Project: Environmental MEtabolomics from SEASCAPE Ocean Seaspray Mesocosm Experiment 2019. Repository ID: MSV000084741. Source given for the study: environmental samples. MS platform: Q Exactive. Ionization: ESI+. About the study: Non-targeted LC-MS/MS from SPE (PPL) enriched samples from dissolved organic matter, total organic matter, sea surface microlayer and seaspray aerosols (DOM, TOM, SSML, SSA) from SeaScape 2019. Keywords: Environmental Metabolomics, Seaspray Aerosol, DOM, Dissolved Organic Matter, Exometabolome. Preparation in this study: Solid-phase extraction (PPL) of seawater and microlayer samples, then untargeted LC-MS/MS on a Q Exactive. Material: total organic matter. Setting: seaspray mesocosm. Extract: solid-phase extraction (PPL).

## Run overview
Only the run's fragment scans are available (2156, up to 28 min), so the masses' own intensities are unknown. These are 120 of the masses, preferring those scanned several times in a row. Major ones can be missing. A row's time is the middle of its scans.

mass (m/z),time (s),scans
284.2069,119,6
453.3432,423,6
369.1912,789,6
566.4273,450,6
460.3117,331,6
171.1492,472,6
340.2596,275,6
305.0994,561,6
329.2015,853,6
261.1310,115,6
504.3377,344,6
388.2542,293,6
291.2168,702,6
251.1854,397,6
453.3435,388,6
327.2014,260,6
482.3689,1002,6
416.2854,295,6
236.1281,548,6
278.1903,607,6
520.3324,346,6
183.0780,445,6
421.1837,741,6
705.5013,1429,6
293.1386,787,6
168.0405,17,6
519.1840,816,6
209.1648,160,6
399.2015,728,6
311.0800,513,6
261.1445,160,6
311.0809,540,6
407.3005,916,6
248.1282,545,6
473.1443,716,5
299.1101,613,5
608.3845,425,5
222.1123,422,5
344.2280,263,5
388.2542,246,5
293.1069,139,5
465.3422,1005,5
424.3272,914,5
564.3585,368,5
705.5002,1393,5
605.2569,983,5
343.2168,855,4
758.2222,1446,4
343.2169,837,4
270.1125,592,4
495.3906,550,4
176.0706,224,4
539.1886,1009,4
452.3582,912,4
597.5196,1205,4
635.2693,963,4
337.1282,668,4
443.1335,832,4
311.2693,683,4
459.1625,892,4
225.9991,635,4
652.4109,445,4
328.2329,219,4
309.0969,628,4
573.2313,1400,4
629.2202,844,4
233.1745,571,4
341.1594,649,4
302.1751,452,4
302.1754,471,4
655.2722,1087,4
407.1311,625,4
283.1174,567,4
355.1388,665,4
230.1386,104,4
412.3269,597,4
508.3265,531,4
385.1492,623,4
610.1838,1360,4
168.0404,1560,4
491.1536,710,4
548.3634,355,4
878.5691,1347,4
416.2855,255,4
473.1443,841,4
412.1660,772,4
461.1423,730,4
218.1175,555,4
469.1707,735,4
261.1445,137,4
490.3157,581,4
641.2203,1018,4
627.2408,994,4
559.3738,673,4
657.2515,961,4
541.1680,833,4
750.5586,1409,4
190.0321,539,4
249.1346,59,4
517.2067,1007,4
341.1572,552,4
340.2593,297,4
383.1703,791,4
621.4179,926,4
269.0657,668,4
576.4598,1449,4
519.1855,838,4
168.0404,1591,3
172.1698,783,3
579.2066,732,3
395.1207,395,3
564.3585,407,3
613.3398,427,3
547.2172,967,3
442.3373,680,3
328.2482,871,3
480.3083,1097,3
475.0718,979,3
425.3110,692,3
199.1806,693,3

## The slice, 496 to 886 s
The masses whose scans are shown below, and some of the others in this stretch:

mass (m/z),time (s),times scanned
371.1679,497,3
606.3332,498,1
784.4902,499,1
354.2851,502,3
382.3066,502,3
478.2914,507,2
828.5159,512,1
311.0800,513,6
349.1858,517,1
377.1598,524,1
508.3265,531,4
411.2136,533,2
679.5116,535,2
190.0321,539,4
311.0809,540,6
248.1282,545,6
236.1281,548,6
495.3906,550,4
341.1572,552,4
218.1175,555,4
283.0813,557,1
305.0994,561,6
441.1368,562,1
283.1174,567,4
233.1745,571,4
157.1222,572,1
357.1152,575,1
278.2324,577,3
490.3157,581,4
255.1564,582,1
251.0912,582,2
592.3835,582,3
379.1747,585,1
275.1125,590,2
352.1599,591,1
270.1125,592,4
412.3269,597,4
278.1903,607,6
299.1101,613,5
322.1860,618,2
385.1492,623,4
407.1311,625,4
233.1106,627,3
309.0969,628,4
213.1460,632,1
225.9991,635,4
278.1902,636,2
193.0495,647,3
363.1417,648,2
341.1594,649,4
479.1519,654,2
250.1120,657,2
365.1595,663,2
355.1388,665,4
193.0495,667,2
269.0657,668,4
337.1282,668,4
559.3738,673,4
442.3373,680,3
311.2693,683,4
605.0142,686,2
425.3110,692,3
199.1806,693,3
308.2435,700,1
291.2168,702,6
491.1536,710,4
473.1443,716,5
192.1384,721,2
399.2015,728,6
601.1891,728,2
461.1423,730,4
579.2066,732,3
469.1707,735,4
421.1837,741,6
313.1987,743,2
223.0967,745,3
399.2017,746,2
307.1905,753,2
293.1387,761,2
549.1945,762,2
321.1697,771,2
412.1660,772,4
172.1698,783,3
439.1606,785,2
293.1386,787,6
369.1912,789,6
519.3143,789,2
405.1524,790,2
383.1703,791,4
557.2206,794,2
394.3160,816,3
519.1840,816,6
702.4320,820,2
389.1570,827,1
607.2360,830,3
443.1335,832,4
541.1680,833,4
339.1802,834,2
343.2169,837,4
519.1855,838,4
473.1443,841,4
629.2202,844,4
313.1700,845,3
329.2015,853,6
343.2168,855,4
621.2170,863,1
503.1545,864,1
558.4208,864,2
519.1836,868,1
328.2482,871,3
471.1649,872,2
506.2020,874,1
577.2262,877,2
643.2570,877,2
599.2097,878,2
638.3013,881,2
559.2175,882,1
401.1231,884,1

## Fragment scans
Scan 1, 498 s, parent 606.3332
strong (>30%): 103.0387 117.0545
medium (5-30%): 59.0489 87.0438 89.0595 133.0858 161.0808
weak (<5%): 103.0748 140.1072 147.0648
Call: Likely COC(=O)COCCOCCOCCOCCOCCOCCOCCOCCOCCOCCOCC(=O)O (C25H48O15, [M+NH4]+). Estimated probability 0.71. Likely class: Carboxylic acids and derivatives.
Structure candidates for C25H48O15 [M+NH4]+, most likely first:
- COC(=O)COCCOCCOCCOCCOCCOCCOCCOCCOCCOCCOCC(=O)O 71%
- none of these 29%
Peak formulas, by exact mass:
- 161.0808 C7H13O4+ (piece *CCOCCOCC(=O)OC)
- 133.0858 C6H13O3+
- 117.0545 C5H9O3+ (piece *CCOCC(=O)OC)
- 103.0387 C4H7O3+
- 89.0595 C4H9O2+
- 87.0438 C4H7O2+
- 59.0489 C3H7O+

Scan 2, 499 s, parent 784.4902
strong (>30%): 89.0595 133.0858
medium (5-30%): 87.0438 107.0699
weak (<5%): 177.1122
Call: Likely HO-PEG17-OH, OCCOCCOCCOCCOCCOCCOCCOCCOCCOCCOCCOCCOCCOCCOCCOCCOCCO (C34H70O18, [M+NH4]+). Estimated probability 0.87. Likely class: Organooxygen compounds.
Structure candidates for C34H70O18 [M+NH4]+, most likely first:
- HO-PEG17-OH, OCCOCCOCCOCCOCCOCCOCCOCCOCCOCCOCCOCCOCCOCCOCCOCCOCCO 87%
- none of these 13%
Peak formulas, by exact mass:
- 177.1122 C8H17O4+ (piece *CCOCCOCCOCCO)
- 133.0858 C6H13O3+ (piece *CCOCCOCCO)
- 107.0699 C4H11O3+ (piece *OCCOCCO)
- 89.0595 C4H9O2+ (piece *CCOCCO)
- 87.0438 C4H7O2+

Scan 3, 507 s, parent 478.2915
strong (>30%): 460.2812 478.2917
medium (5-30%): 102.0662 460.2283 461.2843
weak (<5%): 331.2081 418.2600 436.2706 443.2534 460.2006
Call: C25H40N3O6+; most likely C25H39N3O6 as [M+H]+. No structure assigned. Estimated probability 0.87.
Peak formulas, by exact mass:
- 478.2917 C25H40N3O6+ (precursor)
- 460.2812 C25H38N3O5+
- 443.2534 C25H35N2O5+
- 102.0662 C3H8N3O+

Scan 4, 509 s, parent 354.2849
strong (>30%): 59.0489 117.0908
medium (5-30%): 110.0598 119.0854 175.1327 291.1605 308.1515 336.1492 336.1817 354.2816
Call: Ion formula probably C17H40NO6+. This scan alone may not settle the call. Estimated probability 0.71.
Peak formulas, by exact mass:
- 354.2816 C17H40NO6+ (precursor)
- 175.1327 C9H19O3+
- 119.0854 C9H11+
- 117.0908 C6H13O2+
- 110.0598 C6H8NO+
- 59.0489 C3H7O+

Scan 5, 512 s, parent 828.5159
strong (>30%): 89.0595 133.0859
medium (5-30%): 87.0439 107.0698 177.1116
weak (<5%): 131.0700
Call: Likely OCCOCCOCCOCCOCCOCCOCCOCCOCCOCCOCCOCCOCCOCCOCCOCCOCCOCCO (C36H74O19, [M+NH4]+). Estimated probability 0.70. Likely class: Organooxygen compounds.
Structure candidates for C36H74O19 [M+NH4]+, most likely first:
- OCCOCCOCCOCCOCCOCCOCCOCCOCCOCCOCCOCCOCCOCCOCCOCCOCCOCCO 70%
- none of these 30%
Peak formulas, by exact mass:
- 177.1116 C8H17O4+ (piece *CCOCCOCCOCCO)
- 133.0859 C6H13O3+ (piece *CCOCCOCCO)
- 131.0700 C6H11O3+
- 107.0698 C4H11O3+ (piece *OCCOCCO)
- 89.0595 C4H9O2+ (piece *CCOCCO)
- 87.0439 C4H7O2+

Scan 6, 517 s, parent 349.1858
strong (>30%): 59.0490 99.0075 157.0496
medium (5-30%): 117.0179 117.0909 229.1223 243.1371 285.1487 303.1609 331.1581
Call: C16H29O8+; most likely C16H28O8 as [M+H]+. No structure assigned. Estimated probability 0.88.
Peak formulas, by exact mass:
- 229.1223 C15H17O2+
- 157.0496 C7H9O4+
- 117.0909 C6H13O2+
- 117.0179 C4H5O4+
- 99.0075 C4H3O3+
- 59.0490 C3H7O+

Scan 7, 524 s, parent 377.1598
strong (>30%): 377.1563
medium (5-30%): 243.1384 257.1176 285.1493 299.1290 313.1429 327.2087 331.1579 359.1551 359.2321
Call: Neutral losses: CH2O2 + H2O to 313.1429. No confident formula. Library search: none.

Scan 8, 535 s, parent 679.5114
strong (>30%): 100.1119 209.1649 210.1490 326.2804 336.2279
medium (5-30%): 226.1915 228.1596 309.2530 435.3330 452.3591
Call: [M+H]+ of C36H66N6O6; a weak lead is O=C1CCCCC(=O)NCCCCCCNC(=O)CCCCC(=O)NCCCCCCNC(=O)CCCCC(=O)NCCCCCCN1 or something close to it. Estimated probability 0.51. Likely class: Lactams.
Structure candidates for C36H66N6O6 [M+H]+, most likely first:
- O=C1CCCCC(=O)NCCCCCCNC(=O)CCCCC(=O)NCCCCCCNC(=O)CCCCC(=O)NCCCCCCN1 35%
- none of these 65%
Peak formulas, by exact mass:
- 452.3591 C24H46N5O3+
- 435.3330 C24H43N4O3+
- 336.2279 C18H30N3O3+
- 326.2804 C18H36N3O2+
- 309.2530 C18H33N2O2+
- 228.1596 C12H22NO3+
- 226.1915 C12H24N3O+
- 210.1490 C12H20NO2+
- 209.1649 C12H21N2O+
- 100.1119 C6H14N+

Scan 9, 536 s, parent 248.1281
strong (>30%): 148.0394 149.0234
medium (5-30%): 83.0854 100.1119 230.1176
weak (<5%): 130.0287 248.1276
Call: Likely 2-(cyclohexylcarbamoyl)benzoic acid, O=C(O)c1ccccc1C(=O)NC1CCCCC1 (C14H17NO3, [M+H]+). Estimated probability 0.76. Likely class: Benzene and substituted derivatives.
Structure candidates for C14H17NO3 [M+H]+, most likely first:
- 2-(cyclohexylcarbamoyl)benzoic acid, O=C(O)c1ccccc1C(=O)NC1CCCCC1 76%
- none of these 24%
Peak formulas, by exact mass:
- 248.1276 C14H18NO3+ (precursor)
- 230.1176 C14H16NO2+
- 149.0234 C8H5O3+ (piece *C(=O)c1ccccc1C(=O)O)
- 148.0394 C8H6NO2+
- 100.1119 C6H14N+ (piece *NC1CCCCC1)
- 83.0854 C6H11+ (piece *C1CCCCC1)

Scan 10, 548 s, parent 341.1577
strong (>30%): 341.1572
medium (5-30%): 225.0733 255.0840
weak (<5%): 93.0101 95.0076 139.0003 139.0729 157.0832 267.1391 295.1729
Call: C15H26NaO7+; most likely C15H26O7 as [M+Na]+. No structure assigned. This scan alone may not settle the call. Estimated probability 0.89.
Peak formulas, by exact mass:
- 341.1572 C15H26NaO7+ (precursor)
- 255.0840 C10H16NaO6+
- 225.0733 C9H14NaO5+
- 157.0832 C6H14NaO3+
- 139.0729 C6H12NaO2+
- 139.0003 C4H4NaO4+

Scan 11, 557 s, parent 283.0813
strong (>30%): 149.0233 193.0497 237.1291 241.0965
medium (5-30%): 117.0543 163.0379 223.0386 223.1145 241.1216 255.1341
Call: C13H15O7+; most likely C13H14O7 as [M+H]+. No structure assigned.

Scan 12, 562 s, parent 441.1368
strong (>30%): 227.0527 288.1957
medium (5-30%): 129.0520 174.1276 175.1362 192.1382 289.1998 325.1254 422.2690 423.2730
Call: C18H26NaO11+; most likely C18H26O11 as [M+Na]+. No structure assigned. Estimated probability 0.92. Likely class: Carboxylic acids and derivatives. This scan alone may not settle the call.
Peak formulas, by exact mass:
- 325.1254 C14H22NaO7+
- 227.0527 C8H12NaO6+
- 129.0520 C4H10NaO3+

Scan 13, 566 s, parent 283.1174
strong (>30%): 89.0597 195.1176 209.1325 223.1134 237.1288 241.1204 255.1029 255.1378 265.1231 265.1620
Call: Ion formula probably C14H19O6+. This scan alone may not settle the call.

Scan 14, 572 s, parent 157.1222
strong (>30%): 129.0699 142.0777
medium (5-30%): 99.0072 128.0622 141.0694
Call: C9H17O2+; most likely C9H16O2 as [M+H]+. No structure assigned.

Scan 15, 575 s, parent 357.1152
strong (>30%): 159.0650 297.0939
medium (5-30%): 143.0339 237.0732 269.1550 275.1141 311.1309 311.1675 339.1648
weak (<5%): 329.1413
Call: Ion formula probably C14H22NaO9+. This scan alone may not settle the call. Estimated probability 0.79.
Structure candidates for C14H22O9 [M+Na]+, most likely first:
- [2-acetyloxy-3-(2,3-diacetyloxypropoxy)propyl] acetate, CC(=O)OCC(COCC(COC(C)=O)OC(C)=O)OC(C)=O 7%
- CC(=O)OCC(COC(C)=O)OC(COC(C)=O)COC(C)=O 3%
- CC(=O)OCC(COC(C)=O)OCC(COC(C)=O)OC(C)=O 3%
- none of these 87%
Peak formulas, by exact mass:
- 297.0939 C12H18NaO7+
- 237.0732 C10H14NaO5+
- 159.0650 C7H11O4+
- 143.0339 C6H7O4+

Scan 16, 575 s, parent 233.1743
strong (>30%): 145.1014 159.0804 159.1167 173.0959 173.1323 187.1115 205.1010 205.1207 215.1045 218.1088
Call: No confident formula. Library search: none.

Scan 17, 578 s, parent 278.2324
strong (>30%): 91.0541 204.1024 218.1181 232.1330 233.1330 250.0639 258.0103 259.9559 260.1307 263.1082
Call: No confident formula. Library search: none.

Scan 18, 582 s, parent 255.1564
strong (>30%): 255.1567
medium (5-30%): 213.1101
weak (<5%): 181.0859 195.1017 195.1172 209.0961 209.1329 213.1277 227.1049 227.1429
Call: Neutral losses: C3H6 to 213.1101. No confident formula. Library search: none.

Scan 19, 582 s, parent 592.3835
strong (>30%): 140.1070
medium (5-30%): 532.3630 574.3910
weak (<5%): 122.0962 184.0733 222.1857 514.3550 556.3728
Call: Ion formula probably C33H54NO8+. This scan alone may not settle the call. Estimated probability 0.89.
Peak formulas, by exact mass:
- 532.3630 C31H50NO6+
- 140.1070 C8H14NO+

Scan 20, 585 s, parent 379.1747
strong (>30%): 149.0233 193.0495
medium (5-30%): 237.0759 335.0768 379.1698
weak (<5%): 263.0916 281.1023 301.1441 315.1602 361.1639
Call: C20H27O7+; most likely C20H26O7 as [M+H]+. No structure assigned. Estimated probability 0.74.
Peak formulas, by exact mass:
- 361.1639 C20H25O6+
- 281.1023 C14H17O6+
- 237.0759 C12H13O5+
- 193.0495 C10H9O4+
- 149.0233 C8H5O3+

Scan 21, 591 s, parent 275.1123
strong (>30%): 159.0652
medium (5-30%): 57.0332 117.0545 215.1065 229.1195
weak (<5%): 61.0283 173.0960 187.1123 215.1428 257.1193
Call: Ion formula probably C12H19O7+. Estimated probability 0.57.
Structure candidates for C12H18O7 [M+H]+, most likely first:
- 2,3-diacetyloxypropyl 4-oxopentanoate, CC(=O)CCC(=O)OCC(COC(C)=O)OC(C)=O 9%
- CC(=O)CCC(=O)OC(COC(C)=O)COC(C)=O (in silico) 8%
- none of these 83%
Peak formulas, by exact mass:
- 159.0652 C7H11O4+
- 117.0545 C5H9O3+
- 57.0332 C3H5O+

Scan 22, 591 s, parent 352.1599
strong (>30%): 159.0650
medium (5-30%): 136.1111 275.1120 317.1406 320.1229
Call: Ion formula probably C14H26NO9+. Estimated probability 0.89. Likely class: Carboxylic acids and derivatives.
Peak formulas, by exact mass:
- 275.1120 C12H19O7+
- 159.0650 C7H11O4+
- 136.1111 C9H14N+

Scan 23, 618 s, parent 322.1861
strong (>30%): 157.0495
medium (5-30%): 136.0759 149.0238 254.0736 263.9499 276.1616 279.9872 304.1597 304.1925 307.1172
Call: C14H28NO7+; most likely C14H24O7 as [M+NH4]+. No structure assigned. This scan alone may not settle the call. Estimated probability 0.72.
Structure candidates for C14H24O7 [M+NH4]+, most likely first:
- CCCCOC(=O)CC(O)(CC(=O)OCC)C(=O)OCC 7%
- CCOC(=O)CC(O)(CC(=O)OC(C)(C)C)C(=O)OCC (in silico) 7%
- triethyl 2-ethoxypropane-1,2,3-tricarboxylate, CCOC(=O)CC(CC(=O)OCC)(OCC)C(=O)OCC 3%
- none of these 83%
Peak formulas, by exact mass:
- 157.0495 C7H9O4+
- 149.0238 C8H5O3+

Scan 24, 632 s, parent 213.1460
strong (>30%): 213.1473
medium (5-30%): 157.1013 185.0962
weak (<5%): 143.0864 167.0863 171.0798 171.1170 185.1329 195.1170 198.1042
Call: No confident formula. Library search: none.

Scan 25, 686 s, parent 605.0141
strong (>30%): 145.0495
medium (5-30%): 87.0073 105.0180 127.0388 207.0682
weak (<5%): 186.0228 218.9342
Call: By mass alone: 145.0495 C6H9O4+, 127.0388 C6H7O3+, 105.0180 C3H5O4+, 87.0073 C3H3O3+. No confident formula. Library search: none.

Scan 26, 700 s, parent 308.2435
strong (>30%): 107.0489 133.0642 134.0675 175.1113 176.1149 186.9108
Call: Ion formula probably C15H34NO5+. Another ion of the same compound would help confirm this.

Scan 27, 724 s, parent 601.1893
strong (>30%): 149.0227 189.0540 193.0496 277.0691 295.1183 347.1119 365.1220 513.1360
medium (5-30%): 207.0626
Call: Ion formula probably C28H34NaO13+. Estimated probability 0.69.
Structure candidates for C28H34O13 [M+Na]+, most likely first:
- O=C(OCCOCCO)c1ccc(C(=O)OCCOCCOC(=O)c2ccc(C(=O)OCCOCCO)cc2)cc1 (in silico) 9%
- O=C(OCCOCCO)c1ccccc1C(=O)OCCOCCOC(=O)c1ccccc1C(=O)OCCOCCO 5%
- none of these 86%
Peak formulas, by exact mass:
- 513.1360 C24H26NaO11+
- 365.1220 C18H21O8+
- 347.1119 C18H19O7+
- 295.1183 C15H19O6+
- 277.0691 C12H14NaO6+
- 207.0626 C9H12NaO4+
- 193.0496 C10H9O4+
- 189.0540 C11H9O3+
- 149.0227 C8H5O3+

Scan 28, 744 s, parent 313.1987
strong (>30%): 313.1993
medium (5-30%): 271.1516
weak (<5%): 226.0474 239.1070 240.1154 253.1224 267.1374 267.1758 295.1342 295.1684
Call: Neutral losses: C3H6 to 271.1516. No confident formula. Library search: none.

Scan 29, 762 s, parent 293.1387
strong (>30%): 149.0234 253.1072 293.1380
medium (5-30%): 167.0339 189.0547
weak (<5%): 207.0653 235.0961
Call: Ion formula probably C16H21O5+. Estimated probability 0.78.
Peak formulas, by exact mass:
- 293.1380 C16H21O5+ (precursor)
- 253.1072 C13H17O5+
- 189.0547 C11H9O3+
- 167.0339 C8H7O4+
- 149.0234 C8H5O3+

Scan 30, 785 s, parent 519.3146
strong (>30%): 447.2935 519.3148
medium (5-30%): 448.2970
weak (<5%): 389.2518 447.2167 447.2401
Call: C24H48NaO10+; most likely C24H48O10 as [M+Na]+. No structure assigned. Estimated probability 0.85. Likely class: Carboxylic acids and derivatives.
Structure candidates for C24H48O10 [M+Na]+, most likely first:
- CC(O)COC(C)COC(C)COC(C)COC(C)COC(C)COC(C)COCCC(=O)O 22%
- CC(O)COC(C)COC(C)COC(C)COC(C)COC(C)COC(C)COC(C)C(=O)O (in silico) 4%
- CCCCCCCOCCOCCOCCOCCOCCOCCOCCOCCC(=O)O 3%
- CC(CO)OCC(C)OCC(C)OCC(C)OCC(C)OCC(C)OCC(C)OCCC(=O)O (in silico) 3%
- none of these 68%
Peak formulas, by exact mass:
- 519.3148 C24H48NaO10+ (precursor)
- 447.2935 C21H44NaO8+

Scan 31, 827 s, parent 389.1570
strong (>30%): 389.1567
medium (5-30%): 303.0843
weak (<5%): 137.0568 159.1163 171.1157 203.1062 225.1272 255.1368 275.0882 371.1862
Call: Ion formula probably C19H26NaO7+. Estimated probability 0.84.
Peak formulas, by exact mass:
- 389.1567 C19H26NaO7+ (precursor)
- 303.0843 C14H16NaO6+
- 275.0882 C13H16NaO5+
- 255.1368 C17H19O2+
- 225.1272 C16H17O+
- 203.1062 C13H15O2+
- 159.1163 C12H15+
- 137.0568 C6H10NaO2+

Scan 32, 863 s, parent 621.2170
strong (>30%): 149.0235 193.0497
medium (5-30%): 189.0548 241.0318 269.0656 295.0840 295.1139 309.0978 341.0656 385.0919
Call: Ion formula probably C30H37O14+. Estimated probability 0.67.
Peak formulas, by exact mass:
- 385.0919 C20H17O8+
- 341.0656 C18H13O7+
- 269.0656 C12H13O7+
- 193.0497 C10H9O4+
- 189.0548 C11H9O3+
- 149.0235 C8H5O3+

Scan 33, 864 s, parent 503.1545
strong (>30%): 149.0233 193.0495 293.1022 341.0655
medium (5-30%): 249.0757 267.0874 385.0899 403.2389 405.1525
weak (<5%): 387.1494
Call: C25H27O11+; most likely C25H26O11 as [M+H]+. No structure assigned. Estimated probability 0.84.
Peak formulas, by exact mass:
- 341.0655 C18H13O7+
- 293.1022 C15H17O6+
- 249.0757 C13H13O5+
- 193.0495 C10H9O4+
- 149.0233 C8H5O3+

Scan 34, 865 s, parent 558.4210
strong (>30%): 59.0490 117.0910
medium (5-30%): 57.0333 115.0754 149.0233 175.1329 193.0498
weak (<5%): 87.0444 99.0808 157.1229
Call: Likely PPG (9), CC(O)COC(C)COC(C)COC(C)COC(C)COC(C)COC(C)COC(C)COC(C)CO (C27H56O10, [M+NH4]+). Estimated probability 0.85. Likely class: Organooxygen compounds.
Structure candidates for C27H56O10 [M+NH4]+, most likely first:
- PPG (9), CC(O)COC(C)COC(C)COC(C)COC(C)COC(C)COC(C)COC(C)COC(C)CO 85%
- none of these 15%
Peak formulas, by exact mass:
- 193.0498 C10H9O4+
- 175.1329 C9H19O3+
- 149.0233 C8H5O3+
- 117.0910 C6H13O2+
- 115.0754 C6H11O2+
- 99.0808 C6H11O+
- 59.0490 C3H7O+
- 57.0333 C3H5O+

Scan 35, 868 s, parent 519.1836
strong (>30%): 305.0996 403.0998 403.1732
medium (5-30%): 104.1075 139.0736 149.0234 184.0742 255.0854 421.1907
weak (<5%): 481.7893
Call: C24H32NaO11+; most likely C24H32O11 as [M+Na]+. No structure assigned. This scan alone may not settle the call. Estimated probability 0.91.
Peak formulas, by exact mass:
- 403.1732 C20H28NaO7+
- 403.0998 C18H20NaO9+
- 305.0996 C14H18NaO6+
- 255.0854 C12H15O6+
- 149.0234 C8H5O3+
- 139.0736 C6H12NaO2+

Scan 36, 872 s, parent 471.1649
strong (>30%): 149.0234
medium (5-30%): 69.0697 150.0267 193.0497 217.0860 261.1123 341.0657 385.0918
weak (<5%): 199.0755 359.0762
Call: Ion formula probably C25H27O9+. Another ion of the same compound would help confirm this. Estimated probability 0.66.
Peak formulas, by exact mass:
- 385.0918 C20H17O8+
- 359.0762 C18H15O8+
- 341.0657 C18H13O7+
- 261.1123 C15H17O4+
- 217.0860 C13H13O3+
- 199.0755 C13H11O2+
- 193.0497 C10H9O4+
- 149.0234 C8H5O3+
- 69.0697 C5H9+

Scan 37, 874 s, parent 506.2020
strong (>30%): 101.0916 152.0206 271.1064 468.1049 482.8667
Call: Ion formula probably C25H32NO10+. Another ion of the same compound would help confirm this.

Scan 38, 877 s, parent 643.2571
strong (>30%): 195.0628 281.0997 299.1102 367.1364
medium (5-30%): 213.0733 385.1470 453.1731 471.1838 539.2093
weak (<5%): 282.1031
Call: Likely CC(O)CC(=O)OC(C)CC(=O)OC(C)CC(=O)OC(C)CC(=O)OC(C)CC(=O)OC(C)CC(=O)OC(C)CC(=O)O (C28H44O15, [M+Na]+). Estimated probability 0.80. Likely class: Carboxylic acids and derivatives.
Structure candidates for C28H44O15 [M+Na]+, most likely first:
- CC(O)CC(=O)OC(C)CC(=O)OC(C)CC(=O)OC(C)CC(=O)OC(C)CC(=O)OC(C)CC(=O)OC(C)CC(=O)O 80%
- none of these 20%
Peak formulas, by exact mass:
- 539.2093 C24H36NaO12+
- 471.1838 C20H32NaO11+
- 453.1731 C20H30NaO10+
- 385.1470 C16H26NaO9+
- 367.1364 C16H24NaO8+
- 299.1102 C12H20NaO7+
- 281.0997 C12H18NaO6+
- 213.0733 C8H14NaO5+
- 195.0628 C8H12NaO4+

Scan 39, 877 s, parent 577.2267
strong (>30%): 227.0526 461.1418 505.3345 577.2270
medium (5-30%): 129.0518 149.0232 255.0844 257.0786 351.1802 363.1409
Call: C27H38NaO12+; most likely C27H38O12 as [M+Na]+. No structure assigned. This scan alone may not settle the call. Estimated probability 0.84.
Peak formulas, by exact mass:
- 577.2270 C27H38NaO12+ (precursor)
- 461.1418 C21H26NaO10+
- 363.1409 C17H24NaO7+
- 351.1802 C19H27O6+
- 257.0786 C13H14NaO4+
- 255.0844 C10H16NaO6+
- 227.0526 C8H12NaO6+
- 149.0232 C8H5O3+
- 129.0518 C4H10NaO3+

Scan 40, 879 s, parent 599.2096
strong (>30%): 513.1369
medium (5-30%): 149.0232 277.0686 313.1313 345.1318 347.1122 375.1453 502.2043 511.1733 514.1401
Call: Comes out with scan 39, and together they fit one molecule, C27H38O12, as [M+Na]+ there and [M+2Na-H]+ here. Without that clue: C29H36NaO12+; most likely C29H36O12 as [M+Na]+. No structure assigned. Estimated probability 0.89.
Peak formulas, by exact mass:
- 513.1369 C24H26NaO11+
- 347.1122 C18H19O7+
- 277.0686 C12H14NaO6+
- 149.0232 C8H5O3+

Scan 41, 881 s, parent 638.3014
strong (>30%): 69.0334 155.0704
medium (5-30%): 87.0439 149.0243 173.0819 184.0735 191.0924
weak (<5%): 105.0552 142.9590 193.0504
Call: Comes out with scan 38, and the two masses fit one molecule, C28H44O15, as [M+Na]+ there and [M+NH4]+ here. Likely CC(O)CC(=O)OC(C)CC(=O)OC(C)CC(=O)OC(C)CC(=O)OC(C)CC(=O)OC(C)CC(=O)OC(C)CC(=O)O (C28H44O15, [M+NH4]+). Estimated probability 0.76. Likely class: Carboxylic acids and derivatives.
Structure candidates for C28H44O15 [M+NH4]+, most likely first:
- CC(O)CC(=O)OC(C)CC(=O)OC(C)CC(=O)OC(C)CC(=O)OC(C)CC(=O)OC(C)CC(=O)OC(C)CC(=O)O 76%
- none of these 24%
Peak formulas, by exact mass:
- 155.0704 C8H11O3+
- 105.0552 C4H9O3+
- 87.0439 C4H7O2+
- 69.0334 C4H5O+

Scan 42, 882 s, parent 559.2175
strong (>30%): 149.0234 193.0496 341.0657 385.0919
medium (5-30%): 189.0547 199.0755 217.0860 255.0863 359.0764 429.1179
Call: Formula candidates: C29H35O11+, score 0.86. Under C29H35O11+: assigned product ions: 429.1179 C22H21O9+, 385.0919 C20H17O8+, 359.0764 C18H15O8+, 341.0657 C18H13O7+, 255.0863 C12H15O6+, 217.0860 C13H13O3+, 199.0755 C13H11O2+, 193.0496 C10H9O4+, 189.0547 C11H9O3+, 149.0234 C8H5O3+. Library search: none.

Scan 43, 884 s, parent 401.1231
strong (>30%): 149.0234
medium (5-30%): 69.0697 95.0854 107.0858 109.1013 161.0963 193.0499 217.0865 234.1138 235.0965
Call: C21H21O8+; most likely C21H20O8 as [M+H]+. No structure assigned. Estimated probability 0.79.
Peak formulas, by exact mass:
- 235.0965 C13H15O4+
- 217.0865 C13H13O3+
- 193.0499 C10H9O4+
- 161.0963 C11H13O+
- 149.0234 C8H5O3+
- 109.1013 C8H13+
- 107.0858 C8H11+
- 95.0854 C7H11+
- 69.0697 C5H9+

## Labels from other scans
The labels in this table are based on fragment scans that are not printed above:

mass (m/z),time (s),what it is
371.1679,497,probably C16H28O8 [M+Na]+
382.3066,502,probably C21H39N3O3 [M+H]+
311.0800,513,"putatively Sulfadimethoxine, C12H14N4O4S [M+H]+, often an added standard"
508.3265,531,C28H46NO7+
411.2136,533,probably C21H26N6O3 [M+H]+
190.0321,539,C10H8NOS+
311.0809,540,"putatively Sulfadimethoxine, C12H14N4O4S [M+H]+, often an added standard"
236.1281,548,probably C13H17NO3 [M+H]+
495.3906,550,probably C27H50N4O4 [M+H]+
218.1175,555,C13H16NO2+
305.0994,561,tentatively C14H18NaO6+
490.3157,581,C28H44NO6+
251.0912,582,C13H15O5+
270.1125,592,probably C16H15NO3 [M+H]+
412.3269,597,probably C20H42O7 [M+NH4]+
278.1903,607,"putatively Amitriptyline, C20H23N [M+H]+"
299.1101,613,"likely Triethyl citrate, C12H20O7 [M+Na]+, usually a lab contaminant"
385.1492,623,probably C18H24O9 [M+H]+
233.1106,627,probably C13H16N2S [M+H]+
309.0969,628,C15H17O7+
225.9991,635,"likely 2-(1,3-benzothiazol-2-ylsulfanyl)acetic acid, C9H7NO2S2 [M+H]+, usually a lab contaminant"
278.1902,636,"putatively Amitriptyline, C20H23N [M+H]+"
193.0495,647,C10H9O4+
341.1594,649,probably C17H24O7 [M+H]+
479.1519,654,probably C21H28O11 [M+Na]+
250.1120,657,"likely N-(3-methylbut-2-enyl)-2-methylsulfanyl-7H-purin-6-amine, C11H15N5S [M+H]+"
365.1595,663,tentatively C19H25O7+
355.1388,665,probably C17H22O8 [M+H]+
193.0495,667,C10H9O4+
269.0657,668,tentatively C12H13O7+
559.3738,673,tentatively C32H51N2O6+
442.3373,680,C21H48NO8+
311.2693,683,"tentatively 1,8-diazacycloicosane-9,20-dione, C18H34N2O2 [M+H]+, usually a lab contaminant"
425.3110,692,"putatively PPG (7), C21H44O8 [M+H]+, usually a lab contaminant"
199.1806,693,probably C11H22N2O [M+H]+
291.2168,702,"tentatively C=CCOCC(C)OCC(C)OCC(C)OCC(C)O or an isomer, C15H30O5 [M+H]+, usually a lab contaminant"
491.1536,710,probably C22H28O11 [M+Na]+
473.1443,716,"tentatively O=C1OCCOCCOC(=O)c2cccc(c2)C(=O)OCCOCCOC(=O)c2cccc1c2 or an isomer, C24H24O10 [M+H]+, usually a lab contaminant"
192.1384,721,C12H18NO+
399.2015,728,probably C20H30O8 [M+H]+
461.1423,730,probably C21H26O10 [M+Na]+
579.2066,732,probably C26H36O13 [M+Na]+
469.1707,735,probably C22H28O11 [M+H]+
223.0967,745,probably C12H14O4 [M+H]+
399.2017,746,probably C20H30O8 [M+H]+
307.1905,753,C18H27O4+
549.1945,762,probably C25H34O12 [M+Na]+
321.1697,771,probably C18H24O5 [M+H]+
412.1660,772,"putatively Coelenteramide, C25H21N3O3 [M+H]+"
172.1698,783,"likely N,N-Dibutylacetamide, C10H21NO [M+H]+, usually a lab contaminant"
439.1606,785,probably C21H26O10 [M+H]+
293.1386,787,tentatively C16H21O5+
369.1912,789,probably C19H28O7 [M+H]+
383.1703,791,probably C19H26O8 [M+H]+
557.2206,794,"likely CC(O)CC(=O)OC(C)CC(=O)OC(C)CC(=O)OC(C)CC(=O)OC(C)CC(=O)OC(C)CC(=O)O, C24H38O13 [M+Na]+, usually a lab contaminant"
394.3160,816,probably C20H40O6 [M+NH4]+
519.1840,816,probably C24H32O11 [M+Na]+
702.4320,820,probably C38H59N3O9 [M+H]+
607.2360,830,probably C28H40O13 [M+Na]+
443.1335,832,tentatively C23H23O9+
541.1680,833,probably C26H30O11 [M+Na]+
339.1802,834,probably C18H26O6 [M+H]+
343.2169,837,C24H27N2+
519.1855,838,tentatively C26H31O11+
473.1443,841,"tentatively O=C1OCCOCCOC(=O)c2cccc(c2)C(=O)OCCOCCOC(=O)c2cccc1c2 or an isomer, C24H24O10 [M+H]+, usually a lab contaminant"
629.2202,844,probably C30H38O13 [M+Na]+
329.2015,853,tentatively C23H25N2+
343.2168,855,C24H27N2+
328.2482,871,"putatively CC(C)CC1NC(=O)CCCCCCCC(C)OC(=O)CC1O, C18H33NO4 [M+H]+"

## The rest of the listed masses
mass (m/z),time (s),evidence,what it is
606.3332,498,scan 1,"likely COC(=O)COCCOCCOCCOCCOCCOCCOCCOCCOCCOCCOCC(=O)O, C25H48O15 [M+NH4]+, usually a lab contaminant"
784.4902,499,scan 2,"likely HO-PEG17-OH, C34H70O18 [M+NH4]+, usually a lab contaminant"
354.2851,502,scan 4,tentatively C17H40NO6+
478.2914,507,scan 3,probably C25H39N3O6 [M+H]+
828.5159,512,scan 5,"likely OCCOCCOCCOCCOCCOCCOCCOCCOCCOCCOCCOCCOCCOCCOCCOCCOCCOCCO, C36H74O19 [M+NH4]+, usually a lab contaminant"
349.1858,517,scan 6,probably C16H28O8 [M+H]+
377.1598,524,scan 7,unlabelled
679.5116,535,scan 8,"tentatively O=C1CCCCC(=O)NCCCCCCNC(=O)CCCCC(=O)NCCCCCCNC(=O)CCCCC(=O)NCCCCCCN1 or an isomer, C36H66N6O6 [M+H]+, usually a lab contaminant"
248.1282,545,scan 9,"likely 2-(cyclohexylcarbamoyl)benzoic acid, C14H17NO3 [M+H]+"
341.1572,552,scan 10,probably C15H26O7 [M+Na]+
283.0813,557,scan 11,probably C13H14O7 [M+H]+
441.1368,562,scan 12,probably C18H26O11 [M+Na]+
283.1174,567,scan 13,tentatively C14H19O6+
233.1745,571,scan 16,unlabelled
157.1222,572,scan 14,probably C9H16O2 [M+H]+
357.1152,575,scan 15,tentatively C14H22NaO9+
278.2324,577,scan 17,unlabelled
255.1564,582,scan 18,unlabelled
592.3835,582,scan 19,tentatively C33H54NO8+
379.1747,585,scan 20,probably C20H26O7 [M+H]+
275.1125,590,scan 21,tentatively C12H19O7+
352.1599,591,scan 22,tentatively C14H26NO9+
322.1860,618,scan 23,probably C14H24O7 [M+NH4]+
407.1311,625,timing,probably [M+Na]+ of the molecule that gives 385.1492 (C18H24O9)
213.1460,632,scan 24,unlabelled
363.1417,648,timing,probably [M+Na]+ of the molecule that gives 341.1594 (C17H24O7)
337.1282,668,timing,probably [M+H-H2O]+ of the molecule that gives 355.1388 (C17H22O8)
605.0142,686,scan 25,unlabelled
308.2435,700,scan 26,tentatively C15H34NO5+
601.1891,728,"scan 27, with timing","tentatively C28H34NaO13+, though it may just be [M+2Na-H]+ of the molecule that gives 579.2066 (C26H36O13)"
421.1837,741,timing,probably [M+Na]+ of the molecule that gives 399.2017 (C20H30O8)
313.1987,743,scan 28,unlabelled
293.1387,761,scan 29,tentatively C16H21O5+
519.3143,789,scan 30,probably C24H48O10 [M+Na]+
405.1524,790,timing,probably [M+Na]+ of the molecule that gives 383.1703 (C19H26O8)
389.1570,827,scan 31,tentatively C19H26NaO7+
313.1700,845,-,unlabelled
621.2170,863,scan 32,tentatively C30H37O14+
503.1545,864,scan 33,probably C25H26O11 [M+H]+
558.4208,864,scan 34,"likely PPG (9), C27H56O10 [M+NH4]+, usually a lab contaminant"
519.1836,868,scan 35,probably C24H32O11 [M+Na]+
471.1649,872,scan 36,tentatively C25H27O9+
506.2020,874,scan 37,tentatively C25H32NO10+
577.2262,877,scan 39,probably C27H38O12 [M+Na]+
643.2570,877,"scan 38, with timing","probably [M+Na]+ of the molecule that gives 638.3013 (C28H44O15), usually a lab contaminant"
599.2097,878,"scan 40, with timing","probably C29H36O12 [M+Na]+, though it may just be [M+2Na-H]+ of the molecule that gives 577.2262 (C27H38O12)"
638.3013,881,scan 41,"likely CC(O)CC(=O)OC(C)CC(=O)OC(C)CC(=O)OC(C)CC(=O)OC(C)CC(=O)OC(C)CC(=O)OC(C)CC(=O)O, C28H44O15 [M+NH4]+, usually a lab contaminant"
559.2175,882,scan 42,unlabelled
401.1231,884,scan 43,probably C21H20O8 [M+H]+

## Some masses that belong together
- At 623 s, 2 masses probably come from one molecule, C18H24O9: 385.1492 [M+H]+ and 407.1311 [M+Na]+.
- At 649 s, 2 masses probably come from one molecule, C17H24O7: 341.1594 [M+H]+ and 363.1417 [M+Na]+.
- At 665 s, 2 masses probably come from one molecule, C17H22O8: 355.1388 [M+H]+ and 337.1282 [M+H-H2O]+.
- At 746 s, 2 masses probably come from one molecule, C20H30O8: 399.2017 [M+H]+ and 421.1837 [M+Na]+.
- At 791 s, 2 masses probably come from one molecule, C19H26O8: 383.1703 [M+H]+ and 405.1524 [M+Na]+.
- At 881 s, 2 masses probably come from one molecule, likely CC(O)CC(=O)OC(C)CC(=O)OC(C)CC(=O)OC(C)CC(=O)OC(C)CC(=O)OC(C)CC(=O)OC(C)CC(=O)O (C28H44O15), usually a lab contaminant: 638.3013 [M+NH4]+ and 643.2570 [M+Na]+.